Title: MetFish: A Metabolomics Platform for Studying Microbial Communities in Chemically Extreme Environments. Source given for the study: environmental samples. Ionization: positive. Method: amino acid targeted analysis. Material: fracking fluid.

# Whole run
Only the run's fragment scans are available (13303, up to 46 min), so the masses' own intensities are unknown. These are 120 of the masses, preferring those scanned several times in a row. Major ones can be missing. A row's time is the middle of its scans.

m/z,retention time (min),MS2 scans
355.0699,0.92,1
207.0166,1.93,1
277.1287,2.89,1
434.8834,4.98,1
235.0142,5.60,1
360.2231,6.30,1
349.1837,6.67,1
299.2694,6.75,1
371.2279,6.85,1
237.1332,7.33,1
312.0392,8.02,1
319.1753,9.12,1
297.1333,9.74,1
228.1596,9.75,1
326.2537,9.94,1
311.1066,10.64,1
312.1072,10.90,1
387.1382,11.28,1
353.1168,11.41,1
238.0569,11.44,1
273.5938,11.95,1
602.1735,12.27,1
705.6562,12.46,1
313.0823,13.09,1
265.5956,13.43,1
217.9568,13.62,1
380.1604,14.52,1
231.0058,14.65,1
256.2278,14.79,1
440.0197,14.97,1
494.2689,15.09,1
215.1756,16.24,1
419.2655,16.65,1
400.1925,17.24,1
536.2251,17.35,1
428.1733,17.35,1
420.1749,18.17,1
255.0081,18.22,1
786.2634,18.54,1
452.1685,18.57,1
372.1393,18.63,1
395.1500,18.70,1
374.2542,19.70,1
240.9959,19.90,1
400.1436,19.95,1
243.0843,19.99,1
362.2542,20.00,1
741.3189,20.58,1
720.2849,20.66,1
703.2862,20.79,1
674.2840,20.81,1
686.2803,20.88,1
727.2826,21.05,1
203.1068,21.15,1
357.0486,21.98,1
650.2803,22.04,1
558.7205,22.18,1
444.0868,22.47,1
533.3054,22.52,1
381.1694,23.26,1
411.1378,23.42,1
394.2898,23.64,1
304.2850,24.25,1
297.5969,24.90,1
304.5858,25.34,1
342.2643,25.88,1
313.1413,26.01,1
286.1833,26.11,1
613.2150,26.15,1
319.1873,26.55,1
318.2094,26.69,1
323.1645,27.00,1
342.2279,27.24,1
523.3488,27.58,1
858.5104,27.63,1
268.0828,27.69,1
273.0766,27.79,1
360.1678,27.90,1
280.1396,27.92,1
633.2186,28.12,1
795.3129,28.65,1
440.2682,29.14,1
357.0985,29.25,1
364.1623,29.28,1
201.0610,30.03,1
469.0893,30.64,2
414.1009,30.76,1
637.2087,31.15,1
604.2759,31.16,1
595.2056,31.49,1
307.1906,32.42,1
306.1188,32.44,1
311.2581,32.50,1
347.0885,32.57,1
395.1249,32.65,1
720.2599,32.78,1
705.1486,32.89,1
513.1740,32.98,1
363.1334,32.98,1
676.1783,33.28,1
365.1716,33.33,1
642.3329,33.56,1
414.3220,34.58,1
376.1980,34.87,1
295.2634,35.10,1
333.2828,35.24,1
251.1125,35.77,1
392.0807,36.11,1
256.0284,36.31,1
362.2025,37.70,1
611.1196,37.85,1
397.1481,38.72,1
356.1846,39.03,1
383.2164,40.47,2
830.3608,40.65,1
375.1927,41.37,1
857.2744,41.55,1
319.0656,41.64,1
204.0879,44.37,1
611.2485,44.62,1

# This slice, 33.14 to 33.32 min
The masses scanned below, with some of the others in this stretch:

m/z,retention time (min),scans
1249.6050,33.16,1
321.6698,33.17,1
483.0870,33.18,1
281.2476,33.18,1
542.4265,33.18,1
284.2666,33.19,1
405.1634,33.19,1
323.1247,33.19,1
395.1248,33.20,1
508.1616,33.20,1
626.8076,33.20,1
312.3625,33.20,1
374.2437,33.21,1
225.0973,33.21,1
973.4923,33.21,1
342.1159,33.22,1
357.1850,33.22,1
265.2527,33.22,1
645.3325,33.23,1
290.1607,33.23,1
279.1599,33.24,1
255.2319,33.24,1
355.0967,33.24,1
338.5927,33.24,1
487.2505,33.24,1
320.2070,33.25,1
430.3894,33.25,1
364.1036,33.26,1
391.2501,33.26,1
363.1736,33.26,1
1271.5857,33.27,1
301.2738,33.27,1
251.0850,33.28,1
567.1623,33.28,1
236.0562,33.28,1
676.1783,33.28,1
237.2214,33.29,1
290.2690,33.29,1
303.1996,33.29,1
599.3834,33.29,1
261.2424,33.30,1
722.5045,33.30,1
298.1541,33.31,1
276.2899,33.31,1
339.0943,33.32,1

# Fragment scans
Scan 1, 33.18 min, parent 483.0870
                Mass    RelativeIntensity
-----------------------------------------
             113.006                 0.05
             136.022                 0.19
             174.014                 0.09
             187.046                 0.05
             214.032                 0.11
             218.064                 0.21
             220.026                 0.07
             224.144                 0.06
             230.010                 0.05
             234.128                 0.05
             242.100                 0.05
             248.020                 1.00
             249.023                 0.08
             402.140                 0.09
Formula candidates: C18H24N2NaO8S2+, score 0.22.

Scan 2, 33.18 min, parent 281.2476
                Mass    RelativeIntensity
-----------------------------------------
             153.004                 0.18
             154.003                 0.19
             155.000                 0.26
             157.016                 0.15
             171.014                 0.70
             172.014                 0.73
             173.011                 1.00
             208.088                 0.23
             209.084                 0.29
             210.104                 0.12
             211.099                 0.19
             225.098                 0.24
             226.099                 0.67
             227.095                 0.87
Composition C18H33O2+; not identified further. A better scan would help confirm this. Some main peaks are unassigned, so the spectrum may be mixed.

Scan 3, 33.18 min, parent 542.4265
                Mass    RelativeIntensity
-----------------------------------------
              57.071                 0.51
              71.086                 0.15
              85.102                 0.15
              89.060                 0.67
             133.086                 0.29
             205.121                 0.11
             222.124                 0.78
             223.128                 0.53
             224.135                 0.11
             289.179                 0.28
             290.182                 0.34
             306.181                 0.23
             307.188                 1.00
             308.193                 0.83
Tentative composition C27H60NO9+.

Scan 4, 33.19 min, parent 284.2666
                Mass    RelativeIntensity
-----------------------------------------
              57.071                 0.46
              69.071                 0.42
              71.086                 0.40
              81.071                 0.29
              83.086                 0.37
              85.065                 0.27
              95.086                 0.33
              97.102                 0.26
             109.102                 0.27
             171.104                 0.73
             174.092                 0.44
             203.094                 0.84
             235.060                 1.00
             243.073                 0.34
By mass alone: 83.086 C6H11+, 81.071 C6H9+, 71.086 C5H11+, 69.071 C5H9+, 57.071 C4H9+.

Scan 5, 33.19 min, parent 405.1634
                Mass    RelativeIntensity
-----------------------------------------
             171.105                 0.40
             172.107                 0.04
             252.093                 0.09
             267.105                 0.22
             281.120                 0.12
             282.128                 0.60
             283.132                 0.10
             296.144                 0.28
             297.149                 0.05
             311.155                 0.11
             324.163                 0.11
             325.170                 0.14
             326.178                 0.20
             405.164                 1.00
Tentative composition C24H25N2O2S+.
Peak assignments:
  252.093 C12H16N2O2S+•
  267.105 C20H13N+•
  282.128 C21H16N+
  296.144 C22H18N+
  311.155 C22H19N2+ (C2H6O2S lost)
  324.163 C23H20N2+•
  405.164 precursor
Structure candidates for C24H24N2O2S [M+H]+, most likely first:
  CN(C)c1cccc2c(S(=O)(=O)c3cccc4c(N(C)C)cccc34)cccc12, p=0.31
  not listed, p=0.69

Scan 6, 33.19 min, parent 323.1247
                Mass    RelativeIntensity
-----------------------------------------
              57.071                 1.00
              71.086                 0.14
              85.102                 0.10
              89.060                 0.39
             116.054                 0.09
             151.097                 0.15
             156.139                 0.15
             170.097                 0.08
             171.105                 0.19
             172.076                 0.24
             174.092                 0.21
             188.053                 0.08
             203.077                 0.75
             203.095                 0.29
Tentative composition C15H19N2O6+. This spectrum alone may not be enough to confirm it.
Peak assignments:
  57.071 C4H9+
  71.086 C5H11+
  85.102 C6H13+
  89.060 C4H9O2+
  172.076 C11H10NO+
  203.095 C12H13NO2+•
Structure candidates for C15H15NO6 [M+NH4]+, most likely first:
  O=C1OC2C(O)COC2(O)C1(O)Cc1c[nH]c2ccccc12, p=0.10
  O=C1OC2C(O)COC2(OCc2c[nH]c3ccccc23)C1O, p=0.03
  not listed, p=0.87

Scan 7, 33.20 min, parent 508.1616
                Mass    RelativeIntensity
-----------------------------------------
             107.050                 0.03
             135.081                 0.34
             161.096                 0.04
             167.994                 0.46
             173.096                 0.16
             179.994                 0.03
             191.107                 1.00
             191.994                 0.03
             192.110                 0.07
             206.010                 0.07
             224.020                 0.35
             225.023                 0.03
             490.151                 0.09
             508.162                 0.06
C28H30NO4S2+; most likely C28H29NO4S2 as [M+H]+. No structure assigned. Likely class: Benzothiazoles.
Peak assignments:
  135.081 C9H11O+
  161.096 C11H13O+
  167.994 C7H6NS2+
  173.096 C12H13O+
  191.107 C12H15O2+
  206.010 C10H8NS2+
  224.020 C10H10NOS2+
  490.151 C28H28NO3S2+ (H2O lost)
  508.162 precursor
Structure candidates for C28H29NO4S2 [M+H]+, most likely first:
  CC(C)(c1ccc(OCC(O)CSc2nc3ccccc3s2)cc1)c1ccc(OCC2CO2)cc1 (in silico), p=0.21
  not listed, p=0.79

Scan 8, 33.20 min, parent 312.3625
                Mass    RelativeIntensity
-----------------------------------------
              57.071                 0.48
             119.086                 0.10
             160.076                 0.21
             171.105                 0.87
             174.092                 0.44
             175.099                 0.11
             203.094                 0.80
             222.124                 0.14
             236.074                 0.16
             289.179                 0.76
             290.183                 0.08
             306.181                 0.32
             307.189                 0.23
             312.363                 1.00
By mass alone: 57.071 C4H9+.

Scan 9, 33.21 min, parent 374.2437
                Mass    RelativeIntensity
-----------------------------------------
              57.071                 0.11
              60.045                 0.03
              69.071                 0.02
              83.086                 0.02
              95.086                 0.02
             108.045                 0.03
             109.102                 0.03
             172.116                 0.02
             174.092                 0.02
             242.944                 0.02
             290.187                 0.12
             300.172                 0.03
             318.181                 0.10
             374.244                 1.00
Mass differences fit C4H8 to 318.181. By mass alone: 109.102 C8H13+, 108.045 C6H6NO+, 95.086 C7H11+, 83.086 C6H11+, 69.071 C5H9+, 60.045 C2H6NO+, 57.071 C4H9+. Formula candidates: C17H38NNaO4P+, score 0.09.

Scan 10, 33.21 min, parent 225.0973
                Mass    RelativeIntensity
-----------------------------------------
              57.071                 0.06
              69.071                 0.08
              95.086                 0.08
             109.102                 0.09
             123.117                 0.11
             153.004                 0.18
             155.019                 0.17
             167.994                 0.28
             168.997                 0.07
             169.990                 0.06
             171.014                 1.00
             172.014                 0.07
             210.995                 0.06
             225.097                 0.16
By mass alone: 57.071 C4H9+.

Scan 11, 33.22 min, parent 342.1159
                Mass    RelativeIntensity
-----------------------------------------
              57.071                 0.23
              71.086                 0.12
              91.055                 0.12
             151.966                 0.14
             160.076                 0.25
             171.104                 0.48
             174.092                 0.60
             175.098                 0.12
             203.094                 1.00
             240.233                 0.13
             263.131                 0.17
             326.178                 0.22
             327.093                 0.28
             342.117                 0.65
Tentative composition C19H20NO3S+.
Peak assignments:
  57.071 C4H9+
  71.086 C5H11+
  91.055 C7H7+
  160.076 C10H10NO+
  203.094 C12H13NO2+•
  263.131 C18H17NO+•
  327.093 C18H17NO3S+•
  342.117 precursor

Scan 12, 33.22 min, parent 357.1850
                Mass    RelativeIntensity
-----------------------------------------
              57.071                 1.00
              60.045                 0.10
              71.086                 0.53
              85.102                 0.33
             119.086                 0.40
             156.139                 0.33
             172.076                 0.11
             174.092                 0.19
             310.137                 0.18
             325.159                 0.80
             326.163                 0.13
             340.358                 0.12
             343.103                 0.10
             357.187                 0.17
C17H29N2O4S+; most likely C17H28N2O4S as [M+H]+. No structure assigned.
Peak assignments:
  57.071 C4H9+
  60.045 C2H6NO+
  71.086 C5H11+
  85.102 C6H13+
  119.086 C9H11+
  156.139 C9H18NO+
  172.076 C11H10NO+
  310.137 C15H22N2O3S+•
  325.159 C16H25N2O3S+ (CH4O lost)
  357.187 precursor

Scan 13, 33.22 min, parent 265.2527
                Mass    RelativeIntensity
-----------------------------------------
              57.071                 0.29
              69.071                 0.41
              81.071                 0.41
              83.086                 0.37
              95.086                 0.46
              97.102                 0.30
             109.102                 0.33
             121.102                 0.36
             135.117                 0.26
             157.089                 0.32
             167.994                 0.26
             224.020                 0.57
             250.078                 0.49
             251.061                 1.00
Composition C18H33O+; not identified further.
Peak assignments:
  57.071 C4H9+
  69.071 C5H9+
  81.071 C6H9+
  83.086 C6H11+
  95.086 C7H11+
  97.102 C7H13+
  109.102 C8H13+
  121.102 C9H13+
  135.117 C10H15+

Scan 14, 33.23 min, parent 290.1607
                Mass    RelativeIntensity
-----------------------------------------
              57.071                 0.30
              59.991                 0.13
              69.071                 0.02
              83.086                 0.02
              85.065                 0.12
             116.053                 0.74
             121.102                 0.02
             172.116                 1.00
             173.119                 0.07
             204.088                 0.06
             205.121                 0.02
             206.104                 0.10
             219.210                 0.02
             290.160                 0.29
C14H28NOS2+; most likely C14H27NOS2 as [M+H]+. No structure assigned.
Peak assignments:
  57.071 C4H9+
  59.991 CH2NS+
  85.065 C5H9O+
  116.053 C5H10NS+
  172.116 C9H18NS+
  204.088 C9H18NS2+ (C5H10O lost)
  206.104 C9H20NS2+ (C5H8O lost)
  290.160 precursor

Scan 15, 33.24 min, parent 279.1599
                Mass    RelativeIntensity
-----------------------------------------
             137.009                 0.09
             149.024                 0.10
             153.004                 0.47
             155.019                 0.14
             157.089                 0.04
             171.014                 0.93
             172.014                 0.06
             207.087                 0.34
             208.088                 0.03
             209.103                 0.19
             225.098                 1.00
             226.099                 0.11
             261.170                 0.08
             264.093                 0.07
Composition C16H23O4+; not identified further. Some main peaks are unassigned, so the spectrum may be mixed.

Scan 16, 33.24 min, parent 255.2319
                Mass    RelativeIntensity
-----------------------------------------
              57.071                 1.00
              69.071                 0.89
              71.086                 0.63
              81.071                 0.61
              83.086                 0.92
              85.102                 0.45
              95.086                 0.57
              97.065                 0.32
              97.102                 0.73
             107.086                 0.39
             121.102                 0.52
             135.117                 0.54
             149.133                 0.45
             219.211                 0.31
Composition C16H31O2+; not identified further. Likely class: Fatty Acyls.
Peak assignments:
  57.071 C4H9+
  69.071 C5H9+
  71.086 C5H11+
  81.071 C6H9+
  83.086 C6H11+
  85.102 C6H13+
  95.086 C7H11+
  97.065 C6H9O+
  97.102 C7H13+
  107.086 C8H11+
  121.102 C9H13+
  135.117 C10H15+
  219.211 C16H27+ (2 H2O lost)

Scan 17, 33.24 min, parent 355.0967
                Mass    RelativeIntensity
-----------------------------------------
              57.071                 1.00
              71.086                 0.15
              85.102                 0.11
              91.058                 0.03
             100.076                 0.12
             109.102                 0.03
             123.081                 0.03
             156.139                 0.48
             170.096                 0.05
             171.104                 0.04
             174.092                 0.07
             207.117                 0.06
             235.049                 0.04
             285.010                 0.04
Formula candidates: C15H19N2O6S+, score 0.53. The first would be C15H18N2O6S as [M+H]+. If C15H19N2O6S+: fragments: 100.076 C5H10NO+, 85.102 C6H13+, 71.086 C5H11+, 57.071 C4H9+.

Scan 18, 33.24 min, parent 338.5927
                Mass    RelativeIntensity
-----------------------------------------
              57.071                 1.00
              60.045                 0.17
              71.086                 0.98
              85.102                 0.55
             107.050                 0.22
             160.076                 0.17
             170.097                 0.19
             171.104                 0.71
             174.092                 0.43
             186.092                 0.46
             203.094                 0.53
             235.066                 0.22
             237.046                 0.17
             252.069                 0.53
By mass alone: 107.050 C7H7O+, 85.102 C6H13+, 71.086 C5H11+, 60.045 C2H6NO+, 57.071 C4H9+.

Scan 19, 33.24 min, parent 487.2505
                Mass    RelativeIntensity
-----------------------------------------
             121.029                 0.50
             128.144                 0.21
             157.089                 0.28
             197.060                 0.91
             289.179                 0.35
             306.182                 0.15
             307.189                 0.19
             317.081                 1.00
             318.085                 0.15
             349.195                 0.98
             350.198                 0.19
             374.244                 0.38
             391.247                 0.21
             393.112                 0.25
Mass differences fit C6H12O6 to 307.189. By mass alone: 128.144 C8H18N+.

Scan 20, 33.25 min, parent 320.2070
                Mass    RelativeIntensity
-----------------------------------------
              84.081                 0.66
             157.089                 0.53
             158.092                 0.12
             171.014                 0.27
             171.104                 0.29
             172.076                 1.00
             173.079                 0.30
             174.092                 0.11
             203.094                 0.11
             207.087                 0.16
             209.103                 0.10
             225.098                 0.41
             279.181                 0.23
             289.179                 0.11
Tentative composition C15H30NO6+. This spectrum alone may not be enough to confirm it.
Peak assignments:
  157.089 C11H11N+•
  172.076 C11H10NO+
  207.087 C8H15O6+
  209.103 C8H17O6+
  279.181 C13H27O6+ (C2H3N lost)

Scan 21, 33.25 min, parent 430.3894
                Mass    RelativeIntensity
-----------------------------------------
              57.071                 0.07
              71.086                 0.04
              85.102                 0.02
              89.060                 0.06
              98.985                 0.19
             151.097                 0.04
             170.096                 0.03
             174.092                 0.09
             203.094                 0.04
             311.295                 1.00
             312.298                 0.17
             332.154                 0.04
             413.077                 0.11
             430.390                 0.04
Tentative composition C25H52NO4+.
Peak assignments:
  57.071 C4H9+
  311.295 C20H39O2+
  430.390 precursor

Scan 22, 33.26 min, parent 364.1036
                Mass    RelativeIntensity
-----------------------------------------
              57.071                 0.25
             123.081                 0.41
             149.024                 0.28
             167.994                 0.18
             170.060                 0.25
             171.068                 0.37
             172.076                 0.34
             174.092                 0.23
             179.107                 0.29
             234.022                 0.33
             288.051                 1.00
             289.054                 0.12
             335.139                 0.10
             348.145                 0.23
Formula candidates: C17H18NO8+, score 0.84; C12H23NNaO8S+, score 0.12. The first would be C17H17NO8 as [M+H]+. If C17H18NO8+: assigned ions: 288.051 C14H10NO6+, 179.107 C11H15O2+, 172.076 C11H10NO+, 170.060 C11H8NO+, 149.024 C8H5O3+, 123.081 C8H11O+, 57.071 C4H9+.

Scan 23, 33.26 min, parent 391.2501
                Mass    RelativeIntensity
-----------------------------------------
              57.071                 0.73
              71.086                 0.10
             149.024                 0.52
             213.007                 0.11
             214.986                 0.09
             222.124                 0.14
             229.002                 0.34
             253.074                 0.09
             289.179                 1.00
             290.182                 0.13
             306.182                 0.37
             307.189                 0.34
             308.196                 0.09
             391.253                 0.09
By mass alone: 71.086 C5H11+, 57.071 C4H9+.

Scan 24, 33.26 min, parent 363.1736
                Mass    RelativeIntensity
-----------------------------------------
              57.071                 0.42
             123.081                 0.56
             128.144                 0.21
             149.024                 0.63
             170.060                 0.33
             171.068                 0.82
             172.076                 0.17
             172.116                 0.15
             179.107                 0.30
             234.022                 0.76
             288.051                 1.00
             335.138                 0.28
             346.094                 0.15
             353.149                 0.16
By mass alone: 128.144 C8H18N+, 123.081 C8H11O+, 57.071 C4H9+.

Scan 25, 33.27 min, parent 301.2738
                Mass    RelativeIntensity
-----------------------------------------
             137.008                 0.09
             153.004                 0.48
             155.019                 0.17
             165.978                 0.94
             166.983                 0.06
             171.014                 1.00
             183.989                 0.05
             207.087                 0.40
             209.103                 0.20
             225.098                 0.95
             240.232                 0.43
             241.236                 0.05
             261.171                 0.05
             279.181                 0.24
Tentative composition C18H37O3+. Another ion of the same compound would help confirm this.

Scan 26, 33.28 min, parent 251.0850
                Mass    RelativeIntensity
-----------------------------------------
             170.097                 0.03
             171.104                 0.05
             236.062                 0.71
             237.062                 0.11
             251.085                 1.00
Dansylamide, CN(C)c1cccc2c(S(N)(=O)=O)cccc12 or a close isomer (C12H14N2O2S, [M+H]+). Likely class: Naphthalenes.
Peak assignments:
  236.062 C11H12N2O2S+•
  251.085 precursor
Structure candidates for C12H14N2O2S [M+H]+, most likely first:
  Dansylamide, CN(C)c1cccc2c(S(N)(=O)=O)cccc12, p=0.48
  not listed, p=0.52

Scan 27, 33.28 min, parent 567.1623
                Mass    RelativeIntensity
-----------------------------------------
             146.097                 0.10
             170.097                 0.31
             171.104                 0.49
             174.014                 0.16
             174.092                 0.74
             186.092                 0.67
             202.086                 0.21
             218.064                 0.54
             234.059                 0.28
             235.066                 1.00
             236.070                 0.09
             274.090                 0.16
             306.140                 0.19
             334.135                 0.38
By mass alone: 146.097 C10H12N+. Formula candidates: C29H31N2O6S2+, score 0.15.

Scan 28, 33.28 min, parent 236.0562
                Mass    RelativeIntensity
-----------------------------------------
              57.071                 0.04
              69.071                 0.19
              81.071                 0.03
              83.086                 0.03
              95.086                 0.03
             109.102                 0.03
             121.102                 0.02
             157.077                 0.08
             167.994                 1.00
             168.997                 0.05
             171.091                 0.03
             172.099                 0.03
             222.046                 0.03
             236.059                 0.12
C12H14NS2+; most likely C12H13NS2 as [M+H]+. No structure assigned. Likely class: Benzothiazoles.
Peak assignments:
  69.071 C5H9+
  167.994 C7H6NS2+ (C5H8 lost)
  236.059 precursor
Structure candidates for C12H13NS2 [M+H]+, most likely first:
  2-(3-methylbut-2-enylsulfanyl)-1,3-benzothiazole, CC(C)=CCSc1nc2ccccc2s1, p=0.50
  not listed, p=0.50

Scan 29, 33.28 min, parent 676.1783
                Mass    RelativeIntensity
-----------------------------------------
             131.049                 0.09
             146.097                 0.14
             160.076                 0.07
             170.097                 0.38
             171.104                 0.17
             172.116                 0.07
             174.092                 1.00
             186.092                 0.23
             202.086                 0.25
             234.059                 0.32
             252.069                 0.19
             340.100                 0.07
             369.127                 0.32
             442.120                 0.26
By mass alone: 146.097 C10H12N+.

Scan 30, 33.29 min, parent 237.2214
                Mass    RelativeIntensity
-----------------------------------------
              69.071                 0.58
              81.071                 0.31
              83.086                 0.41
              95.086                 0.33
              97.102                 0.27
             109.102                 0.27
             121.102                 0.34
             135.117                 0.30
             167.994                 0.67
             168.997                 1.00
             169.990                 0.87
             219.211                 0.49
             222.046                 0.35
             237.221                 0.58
Composition C16H29O+; not identified further.
Peak assignments:
  69.071 C5H9+
  81.071 C6H9+
  83.086 C6H11+
  95.086 C7H11+
  97.102 C7H13+
  109.102 C8H13+
  121.102 C9H13+
  135.117 C10H15+
  219.211 C16H27+ (H2O lost)
  237.221 precursor
Structure candidates for C16H28O [M+H]+, most likely first:
  Ambroxide, CC1(C)CCCC2(C)C1CCC1(C)OCCC12, p=0.29
  not listed, p=0.71

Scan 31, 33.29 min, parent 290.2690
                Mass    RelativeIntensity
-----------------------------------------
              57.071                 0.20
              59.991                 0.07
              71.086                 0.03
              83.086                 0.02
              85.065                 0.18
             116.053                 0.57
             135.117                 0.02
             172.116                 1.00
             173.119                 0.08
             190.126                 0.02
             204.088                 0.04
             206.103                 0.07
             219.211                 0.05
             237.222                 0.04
Tentative composition C16H36NO3+. This spectrum alone may not be enough to confirm it. Some main peaks are unassigned, so the spectrum may be mixed.

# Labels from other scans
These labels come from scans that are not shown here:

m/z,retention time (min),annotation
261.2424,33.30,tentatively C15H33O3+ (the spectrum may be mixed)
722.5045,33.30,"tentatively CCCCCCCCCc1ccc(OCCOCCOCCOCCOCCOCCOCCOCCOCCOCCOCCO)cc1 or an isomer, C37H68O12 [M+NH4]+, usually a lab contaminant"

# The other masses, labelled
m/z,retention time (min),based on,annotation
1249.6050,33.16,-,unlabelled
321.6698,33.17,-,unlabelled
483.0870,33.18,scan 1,unlabelled
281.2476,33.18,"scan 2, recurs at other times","probably C18H33O2+ (the spectrum may be mixed) (perhaps background, or a peak's tail)"
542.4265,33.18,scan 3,tentatively C27H60NO9+
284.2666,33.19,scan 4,unlabelled
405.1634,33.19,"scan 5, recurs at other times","tentatively C24H25N2O2S+ (perhaps background, or a peak's tail)"
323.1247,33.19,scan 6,tentatively C15H19N2O6+
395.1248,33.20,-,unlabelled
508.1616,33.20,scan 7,probably C28H29NO4S2 [M+H]+
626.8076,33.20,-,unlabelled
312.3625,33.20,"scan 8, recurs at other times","unlabelled (perhaps background, or a peak's tail)"
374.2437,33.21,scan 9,unlabelled
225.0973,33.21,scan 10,unlabelled
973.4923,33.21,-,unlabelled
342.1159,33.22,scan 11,tentatively C19H20NO3S+
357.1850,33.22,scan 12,probably C17H28N2O4S [M+H]+
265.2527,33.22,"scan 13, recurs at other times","C18H33O+ (perhaps background, or a peak's tail)"
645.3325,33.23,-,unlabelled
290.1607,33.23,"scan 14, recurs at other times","probably C14H27NOS2 [M+H]+ (perhaps background, or a peak's tail)"
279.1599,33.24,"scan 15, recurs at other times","probably C16H23O4+ (the spectrum may be mixed) (perhaps background, or a peak's tail)"
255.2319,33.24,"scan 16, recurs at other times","C16H31O2+ (perhaps background, or a peak's tail)"
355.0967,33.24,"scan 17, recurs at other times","unlabelled (perhaps background, or a peak's tail)"
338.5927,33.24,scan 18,unlabelled
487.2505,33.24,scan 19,unlabelled
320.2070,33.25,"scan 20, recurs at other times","tentatively C15H30NO6+ (perhaps background, or a peak's tail)"
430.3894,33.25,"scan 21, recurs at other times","tentatively C25H52NO4+ (perhaps background, or a peak's tail)"
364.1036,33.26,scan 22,unlabelled
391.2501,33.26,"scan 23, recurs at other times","unlabelled (perhaps background, or a peak's tail)"
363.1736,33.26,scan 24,unlabelled
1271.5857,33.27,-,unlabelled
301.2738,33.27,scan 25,tentatively C18H37O3+
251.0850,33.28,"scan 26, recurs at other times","Dansylamide or an isomer, C12H14N2O2S [M+H]+ (perhaps background, or a peak's tail)"
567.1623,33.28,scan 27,unlabelled
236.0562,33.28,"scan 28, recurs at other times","probably C12H13NS2 [M+H]+ (perhaps background, or a peak's tail)"
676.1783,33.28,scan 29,unlabelled
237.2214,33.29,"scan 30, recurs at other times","C16H29O+ (perhaps background, or a peak's tail)"
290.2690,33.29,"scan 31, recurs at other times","tentatively C16H36NO3+ (the spectrum may be mixed) (perhaps background, or a peak's tail)"
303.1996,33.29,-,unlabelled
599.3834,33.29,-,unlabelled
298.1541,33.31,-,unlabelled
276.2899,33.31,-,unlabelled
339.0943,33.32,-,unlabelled